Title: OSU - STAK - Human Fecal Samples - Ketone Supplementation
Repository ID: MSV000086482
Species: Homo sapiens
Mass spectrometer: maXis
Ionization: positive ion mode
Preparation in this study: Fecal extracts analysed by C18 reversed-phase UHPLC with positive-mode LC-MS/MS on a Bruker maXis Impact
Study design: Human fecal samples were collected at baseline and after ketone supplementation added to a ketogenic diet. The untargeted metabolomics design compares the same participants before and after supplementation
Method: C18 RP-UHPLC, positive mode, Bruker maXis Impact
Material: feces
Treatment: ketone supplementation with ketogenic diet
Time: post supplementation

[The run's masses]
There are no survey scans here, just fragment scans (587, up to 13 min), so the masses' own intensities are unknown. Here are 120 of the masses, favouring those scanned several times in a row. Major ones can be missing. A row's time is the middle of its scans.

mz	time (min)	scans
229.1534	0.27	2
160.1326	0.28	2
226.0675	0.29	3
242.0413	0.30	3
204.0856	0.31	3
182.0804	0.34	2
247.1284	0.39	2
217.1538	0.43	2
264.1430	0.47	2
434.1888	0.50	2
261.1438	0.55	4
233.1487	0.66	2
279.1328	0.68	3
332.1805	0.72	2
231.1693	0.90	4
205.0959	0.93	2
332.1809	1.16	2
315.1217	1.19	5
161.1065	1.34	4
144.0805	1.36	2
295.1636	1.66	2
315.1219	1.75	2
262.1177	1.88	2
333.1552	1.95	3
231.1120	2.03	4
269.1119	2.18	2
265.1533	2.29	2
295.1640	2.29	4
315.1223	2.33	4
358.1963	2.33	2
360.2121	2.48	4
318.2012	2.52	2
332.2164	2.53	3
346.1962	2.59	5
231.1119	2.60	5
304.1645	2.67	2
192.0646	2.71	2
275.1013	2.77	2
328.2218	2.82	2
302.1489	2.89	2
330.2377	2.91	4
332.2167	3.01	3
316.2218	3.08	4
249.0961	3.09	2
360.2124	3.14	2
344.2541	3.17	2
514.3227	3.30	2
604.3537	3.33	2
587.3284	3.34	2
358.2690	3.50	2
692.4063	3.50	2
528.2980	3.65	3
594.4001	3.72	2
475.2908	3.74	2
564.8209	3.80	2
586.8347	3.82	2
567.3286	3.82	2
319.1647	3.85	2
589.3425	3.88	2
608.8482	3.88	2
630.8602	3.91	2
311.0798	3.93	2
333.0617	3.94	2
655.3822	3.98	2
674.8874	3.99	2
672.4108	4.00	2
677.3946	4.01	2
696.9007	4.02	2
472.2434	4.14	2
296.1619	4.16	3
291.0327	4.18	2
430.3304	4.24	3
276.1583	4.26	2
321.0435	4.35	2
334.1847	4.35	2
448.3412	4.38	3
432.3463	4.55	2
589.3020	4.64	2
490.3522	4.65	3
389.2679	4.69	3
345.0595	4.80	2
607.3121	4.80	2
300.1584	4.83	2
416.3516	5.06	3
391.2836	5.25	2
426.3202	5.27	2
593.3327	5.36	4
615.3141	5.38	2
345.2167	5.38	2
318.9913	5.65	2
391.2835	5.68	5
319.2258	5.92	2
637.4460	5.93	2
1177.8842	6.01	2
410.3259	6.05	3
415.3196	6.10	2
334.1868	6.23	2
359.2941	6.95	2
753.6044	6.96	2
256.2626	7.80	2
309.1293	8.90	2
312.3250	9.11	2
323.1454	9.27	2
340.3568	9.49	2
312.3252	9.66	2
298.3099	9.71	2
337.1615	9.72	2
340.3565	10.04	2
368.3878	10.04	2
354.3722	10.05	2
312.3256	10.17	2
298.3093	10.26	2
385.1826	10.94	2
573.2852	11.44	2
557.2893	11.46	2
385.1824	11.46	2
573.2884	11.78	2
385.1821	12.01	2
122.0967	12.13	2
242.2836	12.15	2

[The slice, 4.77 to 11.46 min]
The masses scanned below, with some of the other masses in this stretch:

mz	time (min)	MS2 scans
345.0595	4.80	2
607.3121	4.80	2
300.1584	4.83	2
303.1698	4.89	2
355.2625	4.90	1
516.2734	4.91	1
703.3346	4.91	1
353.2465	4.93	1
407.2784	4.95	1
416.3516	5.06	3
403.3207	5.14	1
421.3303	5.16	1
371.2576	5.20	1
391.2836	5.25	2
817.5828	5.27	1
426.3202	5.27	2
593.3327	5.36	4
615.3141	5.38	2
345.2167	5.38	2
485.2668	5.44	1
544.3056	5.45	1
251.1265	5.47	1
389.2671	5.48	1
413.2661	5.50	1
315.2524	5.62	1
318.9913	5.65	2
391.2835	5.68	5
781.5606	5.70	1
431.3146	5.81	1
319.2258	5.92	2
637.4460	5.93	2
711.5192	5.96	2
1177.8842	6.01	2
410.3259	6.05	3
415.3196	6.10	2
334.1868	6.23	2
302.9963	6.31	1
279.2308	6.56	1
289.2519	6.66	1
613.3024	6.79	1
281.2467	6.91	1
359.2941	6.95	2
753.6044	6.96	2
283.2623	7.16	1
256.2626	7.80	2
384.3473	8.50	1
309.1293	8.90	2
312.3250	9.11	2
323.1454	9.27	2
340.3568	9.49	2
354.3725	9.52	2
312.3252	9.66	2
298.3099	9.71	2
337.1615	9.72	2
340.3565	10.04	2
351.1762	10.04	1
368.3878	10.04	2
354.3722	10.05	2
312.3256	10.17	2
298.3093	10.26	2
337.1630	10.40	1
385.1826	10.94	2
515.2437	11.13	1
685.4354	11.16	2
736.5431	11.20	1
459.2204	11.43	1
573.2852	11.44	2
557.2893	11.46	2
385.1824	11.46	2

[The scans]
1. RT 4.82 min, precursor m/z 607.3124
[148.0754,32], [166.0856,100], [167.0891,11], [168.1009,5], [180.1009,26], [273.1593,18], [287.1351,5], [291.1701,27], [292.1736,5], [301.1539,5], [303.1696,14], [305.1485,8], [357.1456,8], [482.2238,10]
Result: Likely formula C33H42N4O7 ([M+H]+, ion C33H43N4O7+). Confidence 0.71.
Assigned peaks:
  357.1456 C19H21N2O5+
  305.1485 C16H21N2O4+
  303.1696 C17H23N2O3+
  301.1539 C17H21N2O3+
  291.1701 C16H23N2O3+
  287.1351 C11H19N4O5+
  273.1593 C16H21N2O2+
  180.1009 C10H14NO2+
  168.1009 C9H14NO2+
  166.0856 C9H12NO2+
  148.0754 C9H10NO+

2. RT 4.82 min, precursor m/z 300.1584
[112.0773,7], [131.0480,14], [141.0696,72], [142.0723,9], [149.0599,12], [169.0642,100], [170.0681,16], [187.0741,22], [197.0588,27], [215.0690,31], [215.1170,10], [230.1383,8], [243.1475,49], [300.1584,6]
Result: Ion formula C18H22NO3+; adduct and structure open. This scan alone may not settle the call. Confidence 0.90.
Assigned peaks:
  300.1584 C18H22NO3+ (precursor)
  215.0690 C13H11O3+ (loss of C5H11N)
  197.0588 C13H9O2+
  169.0642 C12H9O+
  149.0599 C9H9O2+
  141.0696 C11H9+
  131.0480 C9H7O+

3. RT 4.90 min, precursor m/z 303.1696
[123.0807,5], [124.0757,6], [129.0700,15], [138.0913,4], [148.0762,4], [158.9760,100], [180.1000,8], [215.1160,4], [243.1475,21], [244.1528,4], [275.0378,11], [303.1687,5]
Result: Ion formula C17H23N2O3+; adduct and structure open. This scan alone may not settle the call. Some main peaks are unassigned, so the spectrum may be mixed.

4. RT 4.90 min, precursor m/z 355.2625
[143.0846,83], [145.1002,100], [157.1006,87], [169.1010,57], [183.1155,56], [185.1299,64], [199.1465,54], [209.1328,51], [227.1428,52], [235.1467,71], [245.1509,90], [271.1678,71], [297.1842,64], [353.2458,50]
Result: Ion formula C24H35O2+; adduct and structure open.

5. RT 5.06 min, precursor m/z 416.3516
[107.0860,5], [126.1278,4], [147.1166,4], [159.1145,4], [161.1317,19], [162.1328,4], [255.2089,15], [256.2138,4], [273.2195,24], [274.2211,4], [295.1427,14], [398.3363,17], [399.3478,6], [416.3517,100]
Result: Ion formula C27H46NO2+; adduct and structure open. This scan alone may not settle the call.

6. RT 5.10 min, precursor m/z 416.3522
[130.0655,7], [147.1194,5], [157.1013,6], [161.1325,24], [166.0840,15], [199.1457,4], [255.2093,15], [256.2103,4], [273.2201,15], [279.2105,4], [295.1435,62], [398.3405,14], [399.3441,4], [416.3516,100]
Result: Ion formula C27H46NO2+; adduct and structure open. This scan alone may not settle the call.

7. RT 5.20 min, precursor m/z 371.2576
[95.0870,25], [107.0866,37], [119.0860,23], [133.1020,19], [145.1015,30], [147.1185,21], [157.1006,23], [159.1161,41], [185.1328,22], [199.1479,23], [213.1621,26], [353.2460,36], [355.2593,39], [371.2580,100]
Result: Likely formula C24H38O5 ([M+H-2H2O]+, ion C24H35O3+). Confidence 0.77. Class: Steroids and steroid derivatives.
Assigned peaks:
  371.2580 C24H35O3+ (precursor)
  353.2460 C24H33O2+ (loss of H2O)
  199.1479 C15H19+
  185.1328 C14H17+
  159.1161 C12H15+
  157.1006 C12H13+
  145.1015 C11H13+
  133.1020 C10H13+
  119.0860 C9H11+

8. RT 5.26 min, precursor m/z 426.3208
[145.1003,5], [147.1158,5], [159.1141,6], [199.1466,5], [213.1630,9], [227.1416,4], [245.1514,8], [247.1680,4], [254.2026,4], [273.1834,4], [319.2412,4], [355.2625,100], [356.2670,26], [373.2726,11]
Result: Likely formula C24H40O5 ([M+NH4]+, ion C24H44NO5+). This scan alone may not settle the call. Confidence 0.84.
Ranked candidates for C24H40O5 [M+NH4]+:
  0.25 Muricholic acid, CC(CCC(=O)O)C1CCC2C3C(O)C(O)C4CC(O)CCC4(C)C3CCC12C
  0.13 cholic acid, CC(CCC(=O)O)C1CCC2C3C(O)CC4CC(O)CCC4(C)C3CC(O)C12C
  0.05 3beta,5alpha,6beta-Trihydroxycholan-24-oic Acid, CC(CCC(=O)O)C1CCC2C3CC(O)C4(O)CC(O)CCC4(C)C3CCC12C
  0.05 CC(CCC(=O)O)C1CC(O)C2C3CCC4CC(O)CCC4(C)C3C(O)CC12C
  0.04 avicholic acid, CC(CCC(=O)O)C1C(O)CC2C3C(O)CC4CC(O)CCC4(C)C3CCC21C
  0.48 something else
Assigned peaks:
  373.2726 C24H37O3+ (loss of 2 H2O + NH3)
  355.2625 C24H35O2+
  213.1630 C16H21+
  147.1158 C11H15+
  145.1003 C11H13+

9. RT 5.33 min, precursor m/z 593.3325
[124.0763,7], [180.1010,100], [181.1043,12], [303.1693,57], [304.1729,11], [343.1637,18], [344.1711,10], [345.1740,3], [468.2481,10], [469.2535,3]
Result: [M+H]+ of C33H44N4O6; best candidate, uncertain: Urobilinogen, CCC1=C(C)C(Cc2[nH]c(Cc3[nH]c(CC4NC(=O)C(C)=C4CC)c(C)c3CCC(=O)O)c(CCC(=O)O)c2C)NC1=O. Confidence 0.69.
Ranked candidates for C33H44N4O6 [M+H]+:
  0.69 Urobilinogen, CCC1=C(C)C(Cc2[nH]c(Cc3[nH]c(CC4NC(=O)C(C)=C4CC)c(C)c3CCC(=O)O)c(CCC(=O)O)c2C)NC1=O
  0.06 CCC1=C(C)C(Cc2[nH]c(Cc3[nH]c(CC4NC(=O)C(CC)=C4C)c(C)c3CCC(=O)O)c(CCC(=O)O)c2C)NC1=O
  0.25 something else
Assigned peaks:
  468.2481 C26H34N3O5+
  344.1711 C19H24N2O4+•
  343.1637 C19H23N2O4+
  303.1693 C17H23N2O3+
  180.1010 C10H14NO2+
  124.0763 C7H10NO+

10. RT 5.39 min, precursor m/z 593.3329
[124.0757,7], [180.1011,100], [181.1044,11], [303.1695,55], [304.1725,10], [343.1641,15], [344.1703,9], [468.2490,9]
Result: [M+H]+ of C33H44N4O6; best candidate, uncertain: Urobilinogen, CCC1=C(C)C(Cc2[nH]c(Cc3[nH]c(CC4NC(=O)C(C)=C4CC)c(C)c3CCC(=O)O)c(CCC(=O)O)c2C)NC1=O. Confidence 0.65.
Ranked candidates for C33H44N4O6 [M+H]+:
  0.65 Urobilinogen, CCC1=C(C)C(Cc2[nH]c(Cc3[nH]c(CC4NC(=O)C(C)=C4CC)c(C)c3CCC(=O)O)c(CCC(=O)O)c2C)NC1=O
  0.06 CCC1=C(C)C(Cc2[nH]c(Cc3[nH]c(CC4NC(=O)C(CC)=C4C)c(C)c3CCC(=O)O)c(CCC(=O)O)c2C)NC1=O
  0.29 something else
Assigned peaks:
  468.2490 C26H34N3O5+
  343.1641 C19H23N2O4+
  303.1695 C17H23N2O3+
  180.1011 C10H14NO2+
  124.0757 C7H10NO+

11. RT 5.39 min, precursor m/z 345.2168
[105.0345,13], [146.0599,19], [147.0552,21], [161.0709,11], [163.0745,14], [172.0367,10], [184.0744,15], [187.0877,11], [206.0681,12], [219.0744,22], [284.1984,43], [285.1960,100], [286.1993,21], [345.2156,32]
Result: Mass differences fit C2H4O2 to 285.1960.

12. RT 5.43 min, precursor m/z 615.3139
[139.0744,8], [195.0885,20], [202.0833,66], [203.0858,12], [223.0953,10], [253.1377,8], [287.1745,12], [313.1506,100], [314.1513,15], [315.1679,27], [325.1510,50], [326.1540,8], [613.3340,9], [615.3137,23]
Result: Appears at about the same time as scan 9, and the two masses fit one molecule, C33H44N4O6, as [M+H]+ there and [M+Na]+ here. [M+Na]+ of C33H44N4O6; best candidate, uncertain: Urobilinogen, CCC1=C(C)C(Cc2[nH]c(Cc3[nH]c(CC4NC(=O)C(C)=C4CC)c(C)c3CCC(=O)O)c(CCC(=O)O)c2C)NC1=O. Confidence 0.52.
Ranked candidates for C33H44N4O6 [M+Na]+:
  0.52 Urobilinogen, CCC1=C(C)C(Cc2[nH]c(Cc3[nH]c(CC4NC(=O)C(C)=C4CC)c(C)c3CCC(=O)O)c(CCC(=O)O)c2C)NC1=O
  0.16 CCC1=C(C)C(Cc2[nH]c(Cc3[nH]c(CC4NC(=O)C(CC)=C4C)c(C)c3CCC(=O)O)c(CCC(=O)O)c2C)NC1=O
  0.32 something else
Assigned peaks:
  615.3137 C33H44N4NaO6+ (precursor)
  315.1679 C16H24N2NaO3+
  287.1745 C17H23N2O2+
  202.0833 C10H13NNaO2+
  195.0885 C11H12N2Na+
  139.0744 C8H11O2+

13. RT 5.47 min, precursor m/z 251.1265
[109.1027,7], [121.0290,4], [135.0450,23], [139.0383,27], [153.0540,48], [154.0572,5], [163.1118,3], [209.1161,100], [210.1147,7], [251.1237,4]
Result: Likely formula C14H18O4 ([M+H]+, ion C14H19O4+). Confidence 0.79.
Assigned peaks:
  209.1161 C12H17O3+ (loss of C2H2O)
  153.0540 C8H9O3+ (loss of C6H10O)
  139.0383 C7H7O3+

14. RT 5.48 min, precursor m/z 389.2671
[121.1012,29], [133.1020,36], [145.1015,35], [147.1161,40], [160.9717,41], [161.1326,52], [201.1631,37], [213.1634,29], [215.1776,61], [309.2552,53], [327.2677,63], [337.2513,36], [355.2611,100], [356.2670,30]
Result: Ion formula C24H37O4+; adduct and structure open.

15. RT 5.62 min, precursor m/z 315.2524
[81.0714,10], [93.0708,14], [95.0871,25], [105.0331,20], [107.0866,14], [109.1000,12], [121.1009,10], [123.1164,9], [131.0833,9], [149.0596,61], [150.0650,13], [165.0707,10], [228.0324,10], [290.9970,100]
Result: Best ion formula, uncertain: C18H35O4+. This spectrum alone may not be enough to confirm it.

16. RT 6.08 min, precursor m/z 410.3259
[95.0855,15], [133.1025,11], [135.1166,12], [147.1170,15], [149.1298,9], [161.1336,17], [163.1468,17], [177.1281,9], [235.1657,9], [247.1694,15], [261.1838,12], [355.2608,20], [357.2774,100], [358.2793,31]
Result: Ion formula C24H44NO4+; adduct and structure open. This scan alone may not settle the call. Confidence 0.98.
Ranked candidates for C24H40O4 [M+NH4]+:
  0.09 Deoxycholic acid, CC(CCC(=O)O)C1CCC2C3CCC4CC(O)CCC4(C)C3CC(O)C12C
  0.06 Hyodeoxycholic acid, CC(CCC(=O)O)C1CCC2C3CC(O)C4CC(O)CCC4(C)C3CCC12C
  0.04 Isodeoxycholic acid, CC(CCC(=O)O)C1CCC2C3C(O)CC4CCCCC4(C)C3CC(O)C12C
  0.04 ChenoDeoxyCholic acid, CC(CCC(=O)O)C1CCC2C3C(O)CC4CC(O)CCC4(C)C3CCC12C
  0.77 something else
Assigned peaks:
  357.2774 C24H37O2+ (loss of 2 H2O + NH3)
  177.1281 C12H17O+
  147.1170 C11H15+
  135.1166 C10H15+
  95.0855 C7H11+

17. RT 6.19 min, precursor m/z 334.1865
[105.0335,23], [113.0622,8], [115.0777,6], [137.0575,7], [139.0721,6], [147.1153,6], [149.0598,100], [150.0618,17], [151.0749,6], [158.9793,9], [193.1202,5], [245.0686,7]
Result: Likely siloxane background ion. This scan alone may not settle the call. Confidence 0.92.

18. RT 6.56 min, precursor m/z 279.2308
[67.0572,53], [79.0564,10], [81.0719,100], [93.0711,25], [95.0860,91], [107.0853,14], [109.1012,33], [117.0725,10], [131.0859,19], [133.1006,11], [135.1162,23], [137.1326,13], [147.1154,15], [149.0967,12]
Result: Ion formula C18H31O2+; adduct and structure open.

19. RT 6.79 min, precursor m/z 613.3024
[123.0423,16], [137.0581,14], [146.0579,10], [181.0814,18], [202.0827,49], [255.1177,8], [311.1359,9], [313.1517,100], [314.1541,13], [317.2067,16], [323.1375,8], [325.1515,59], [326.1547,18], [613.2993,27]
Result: Unknown.

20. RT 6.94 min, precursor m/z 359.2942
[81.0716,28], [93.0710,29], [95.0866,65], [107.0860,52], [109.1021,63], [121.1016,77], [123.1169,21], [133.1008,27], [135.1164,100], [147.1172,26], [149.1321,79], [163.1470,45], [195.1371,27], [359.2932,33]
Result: [M+H-H2O]+ of C24H40O3; best candidate, uncertain: Lithocholic acid, CC(CCC(=O)O)C1CCC2C3CCC4CC(O)CCC4(C)C3CCC12C. Confidence 0.60.
Ranked candidates for C24H40O3 [M+H-H2O]+:
  0.60 Lithocholic acid, CC(CCC(=O)O)C1CCC2C3CCC4CC(O)CCC4(C)C3CCC12C
  0.04 CC(CCC(=O)O)C1CCC2C3CCC4CCCC(O)C4(C)C3CCC12C
  0.03 7alpha-Hydroxy-5beta-cholan-24-oic Acid, CC(CCC(=O)O)C1CCC2C3C(O)CC4CCCCC4(C)C3CCC12C
  0.33 something else
Assigned peaks:
  359.2932 C24H39O2+ (precursor)
  195.1371 C12H19O2+
  163.1470 C12H19+
  149.1321 C11H17+
  147.1172 C11H15+
  135.1164 C10H15+
  133.1008 C10H13+
  123.1169 C9H15+
  121.1016 C9H13+
  107.0860 C8H11+

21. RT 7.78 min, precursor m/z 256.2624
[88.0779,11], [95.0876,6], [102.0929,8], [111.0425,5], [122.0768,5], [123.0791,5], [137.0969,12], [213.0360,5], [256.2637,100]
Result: Ion formula C16H34NO+; adduct and structure open. This scan alone may not settle the call.

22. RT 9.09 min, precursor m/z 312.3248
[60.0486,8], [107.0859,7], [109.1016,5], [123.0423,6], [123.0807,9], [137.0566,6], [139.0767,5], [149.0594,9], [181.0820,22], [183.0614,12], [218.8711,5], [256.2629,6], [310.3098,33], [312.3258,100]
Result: Likely formula C20H41NO ([M+H]+, ion C20H42NO+).

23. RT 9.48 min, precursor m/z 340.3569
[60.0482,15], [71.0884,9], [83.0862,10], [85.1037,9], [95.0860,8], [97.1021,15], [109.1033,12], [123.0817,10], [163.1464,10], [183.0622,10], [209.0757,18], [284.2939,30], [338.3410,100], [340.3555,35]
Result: Best ion formula, uncertain: C22H46NO+. This scan alone may not settle the call.

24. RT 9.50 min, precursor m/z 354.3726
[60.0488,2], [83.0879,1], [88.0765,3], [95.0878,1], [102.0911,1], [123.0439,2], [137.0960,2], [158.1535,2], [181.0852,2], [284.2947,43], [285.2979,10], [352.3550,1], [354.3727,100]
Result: [M+H]+ of C23H47NO; probably amylamine-C18:0, CCCCCCCCCCCCCCCCCC(=O)NCCCCC or a near isomer. This scan alone may not settle the call. Confidence 0.71.
Ranked candidates for C23H47NO [M+H]+:
  0.14 amylamine-C18:0, CCCCCCCCCCCCCCCCCC(=O)NCCCCC
  0.10 N-(3-methylbutyl)octadecanamide, CCCCCCCCCCCCCCCCCC(=O)NCCC(C)C
  0.76 something else
Assigned peaks:
  354.3727 C23H48NO+ (precursor)
  284.2947 C18H38NO+ (loss of C5H10)
  158.1535 C9H20NO+
  88.0765 C4H10NO+

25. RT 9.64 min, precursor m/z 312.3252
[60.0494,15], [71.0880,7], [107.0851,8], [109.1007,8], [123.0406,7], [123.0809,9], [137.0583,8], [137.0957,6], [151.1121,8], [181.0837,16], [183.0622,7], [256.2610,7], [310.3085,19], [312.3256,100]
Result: Best ion formula, uncertain: C20H42NO+.

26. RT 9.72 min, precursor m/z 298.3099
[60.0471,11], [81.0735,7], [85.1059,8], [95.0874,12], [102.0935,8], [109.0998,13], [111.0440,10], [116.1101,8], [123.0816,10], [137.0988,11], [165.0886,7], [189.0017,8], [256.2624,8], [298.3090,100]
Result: Best ion formula, uncertain: C19H40NO+.

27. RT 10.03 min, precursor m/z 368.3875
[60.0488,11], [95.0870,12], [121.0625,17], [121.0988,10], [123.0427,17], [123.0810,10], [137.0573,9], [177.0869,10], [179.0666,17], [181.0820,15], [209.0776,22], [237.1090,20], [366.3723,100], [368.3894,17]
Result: Small ions: 123.0810 C8H11O+.

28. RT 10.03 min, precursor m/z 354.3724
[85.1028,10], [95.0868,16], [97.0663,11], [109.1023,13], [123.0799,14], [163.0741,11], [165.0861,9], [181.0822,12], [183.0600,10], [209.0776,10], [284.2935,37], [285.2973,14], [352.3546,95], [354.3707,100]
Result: Ion formula C23H48NO+; adduct and structure open. This scan alone may not settle the call.

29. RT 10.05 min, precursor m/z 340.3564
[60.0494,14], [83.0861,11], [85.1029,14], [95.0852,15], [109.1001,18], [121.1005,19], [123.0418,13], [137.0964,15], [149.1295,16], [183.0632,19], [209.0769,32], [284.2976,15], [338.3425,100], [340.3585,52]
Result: Ion formula C22H46NO+; adduct and structure open.

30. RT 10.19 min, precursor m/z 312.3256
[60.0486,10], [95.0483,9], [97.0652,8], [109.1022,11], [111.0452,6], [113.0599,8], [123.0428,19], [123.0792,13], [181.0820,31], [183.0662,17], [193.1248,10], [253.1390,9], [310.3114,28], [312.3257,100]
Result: Best ion formula, uncertain: C20H42NO+. This scan alone may not settle the call.

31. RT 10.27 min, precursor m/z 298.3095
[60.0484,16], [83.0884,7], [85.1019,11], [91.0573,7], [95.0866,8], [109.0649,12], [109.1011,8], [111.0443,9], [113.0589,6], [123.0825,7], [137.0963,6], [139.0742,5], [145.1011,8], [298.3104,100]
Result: Best ion formula, uncertain: C19H40NO+.

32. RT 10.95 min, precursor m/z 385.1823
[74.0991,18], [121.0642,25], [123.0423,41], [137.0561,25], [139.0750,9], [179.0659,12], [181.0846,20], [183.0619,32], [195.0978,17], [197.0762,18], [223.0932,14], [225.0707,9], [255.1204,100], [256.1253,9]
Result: Best ion formula, uncertain: C17H30NaO8+. Confidence 0.60.
Assigned peaks:
  255.1204 C11H20NaO5+
  223.0932 C10H16NaO4+
  183.0619 C7H12NaO4+
  139.0750 C8H11O2+
  123.0423 C5H8NaO2+
  121.0642 C8H9O+

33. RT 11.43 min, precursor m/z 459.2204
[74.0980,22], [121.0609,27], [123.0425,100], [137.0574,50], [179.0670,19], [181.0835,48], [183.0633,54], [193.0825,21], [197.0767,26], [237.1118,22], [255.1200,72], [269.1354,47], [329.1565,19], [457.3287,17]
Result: Unknown.

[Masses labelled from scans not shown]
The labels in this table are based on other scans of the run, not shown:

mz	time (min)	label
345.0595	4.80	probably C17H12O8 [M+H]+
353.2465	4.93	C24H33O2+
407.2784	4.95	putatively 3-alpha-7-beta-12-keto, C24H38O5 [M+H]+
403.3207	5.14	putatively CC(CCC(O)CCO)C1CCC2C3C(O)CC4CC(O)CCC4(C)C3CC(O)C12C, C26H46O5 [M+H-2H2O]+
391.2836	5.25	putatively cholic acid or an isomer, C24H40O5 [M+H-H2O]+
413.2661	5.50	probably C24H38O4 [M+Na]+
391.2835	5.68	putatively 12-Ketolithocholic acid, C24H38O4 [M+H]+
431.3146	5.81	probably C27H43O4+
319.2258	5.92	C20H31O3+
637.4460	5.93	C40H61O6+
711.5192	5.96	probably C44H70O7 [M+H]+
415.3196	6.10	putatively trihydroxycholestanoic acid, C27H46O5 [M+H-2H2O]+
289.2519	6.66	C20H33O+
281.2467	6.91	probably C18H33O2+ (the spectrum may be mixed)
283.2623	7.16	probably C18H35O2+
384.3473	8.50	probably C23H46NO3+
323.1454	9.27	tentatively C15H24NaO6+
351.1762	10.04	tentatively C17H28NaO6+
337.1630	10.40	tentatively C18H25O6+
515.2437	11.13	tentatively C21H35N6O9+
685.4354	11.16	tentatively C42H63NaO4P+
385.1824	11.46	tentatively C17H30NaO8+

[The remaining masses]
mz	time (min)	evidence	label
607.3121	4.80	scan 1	probably C33H42N4O7 [M+H]+
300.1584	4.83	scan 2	probably C18H22NO3+
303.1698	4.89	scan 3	probably C17H23N2O3+ (the spectrum may be mixed)
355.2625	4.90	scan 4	probably C24H35O2+
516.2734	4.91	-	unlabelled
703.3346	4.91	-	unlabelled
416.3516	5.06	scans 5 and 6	probably C27H46NO2+
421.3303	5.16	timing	probably [M+H-H2O]+ of the molecule that gives 403.3207 (C26H46O5)
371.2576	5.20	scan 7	probably C24H38O5 [M+H-2H2O]+
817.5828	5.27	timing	probably [2M+H]+ of the molecule that gives 391.2836 (putatively cholic acid or an isomer)
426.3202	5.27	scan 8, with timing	probably [M+NH4]+ of the molecule that gives 391.2836 (putatively cholic acid or an isomer)
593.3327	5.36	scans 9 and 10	tentatively Urobilinogen, C33H44N4O6 [M+H]+
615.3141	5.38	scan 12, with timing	probably [M+Na]+ of the molecule that gives 593.3327 (tentatively Urobilinogen)
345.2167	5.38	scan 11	unlabelled
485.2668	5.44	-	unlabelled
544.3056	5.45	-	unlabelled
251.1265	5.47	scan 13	probably C14H18O4 [M+H]+
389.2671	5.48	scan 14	probably C24H37O4+
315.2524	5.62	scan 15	tentatively C18H35O4+
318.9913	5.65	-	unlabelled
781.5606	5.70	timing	probably [2M+H]+ of the molecule that gives 391.2835 (putatively 12-Ketolithocholic acid)
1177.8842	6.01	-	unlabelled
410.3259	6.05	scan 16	probably C24H44NO4+
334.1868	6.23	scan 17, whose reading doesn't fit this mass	unlabelled
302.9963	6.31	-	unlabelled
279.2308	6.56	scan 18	probably C18H31O2+
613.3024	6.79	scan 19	unlabelled
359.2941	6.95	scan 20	tentatively Lithocholic acid, C24H40O3 [M+H-H2O]+
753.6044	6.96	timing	probably [2M+H]+ of the molecule that gives 359.2941 (tentatively Lithocholic acid)
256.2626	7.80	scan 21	probably C16H34NO+
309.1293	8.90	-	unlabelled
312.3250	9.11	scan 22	probably C20H41NO [M+H]+
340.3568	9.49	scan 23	tentatively C22H46NO+
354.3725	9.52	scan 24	likely amylamine-C18:0 or an isomer, C23H47NO [M+H]+
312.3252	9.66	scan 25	tentatively C20H42NO+
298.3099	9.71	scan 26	tentatively C19H40NO+
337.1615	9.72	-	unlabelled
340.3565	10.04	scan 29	probably C22H46NO+
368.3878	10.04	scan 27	unlabelled
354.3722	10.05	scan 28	probably C23H48NO+
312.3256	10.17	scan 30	tentatively C20H42NO+
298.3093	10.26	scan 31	tentatively C19H40NO+
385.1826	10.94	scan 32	tentatively C17H30NaO8+
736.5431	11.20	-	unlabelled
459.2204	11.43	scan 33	unlabelled
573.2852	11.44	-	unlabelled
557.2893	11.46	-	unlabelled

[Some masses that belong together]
- At 5.14 min, 2 masses probably come from one molecule, putatively CC(CCC(O)CCO)C1CCC2C3C(O)CC4CC(O)CCC4(C)C3CC(O)C12C (C26H46O5): 403.3207 [M+H-2H2O]+ and 421.3303 [M+H-H2O]+.
- At 5.25 min, 3 masses probably come from one molecule, putatively cholic acid or an isomer (C24H40O5): 391.2836 [M+H-H2O]+, 426.3202 [M+NH4]+ and 817.5828 [2M+H]+.
- At 5.36 min, 2 masses probably come from one molecule, tentatively Urobilinogen (C33H44N4O6): 593.3327 [M+H]+ and 615.3141 [M+Na]+.
- At 5.68 min, 2 masses probably come from one molecule, putatively 12-Ketolithocholic acid (C24H38O4): 391.2835 [M+H]+ and 781.5606 [2M+H]+.
- At 6.95 min, 2 masses probably come from one molecule, tentatively Lithocholic acid (C24H40O3): 359.2941 [M+H-H2O]+ and 753.6044 [2M+H]+.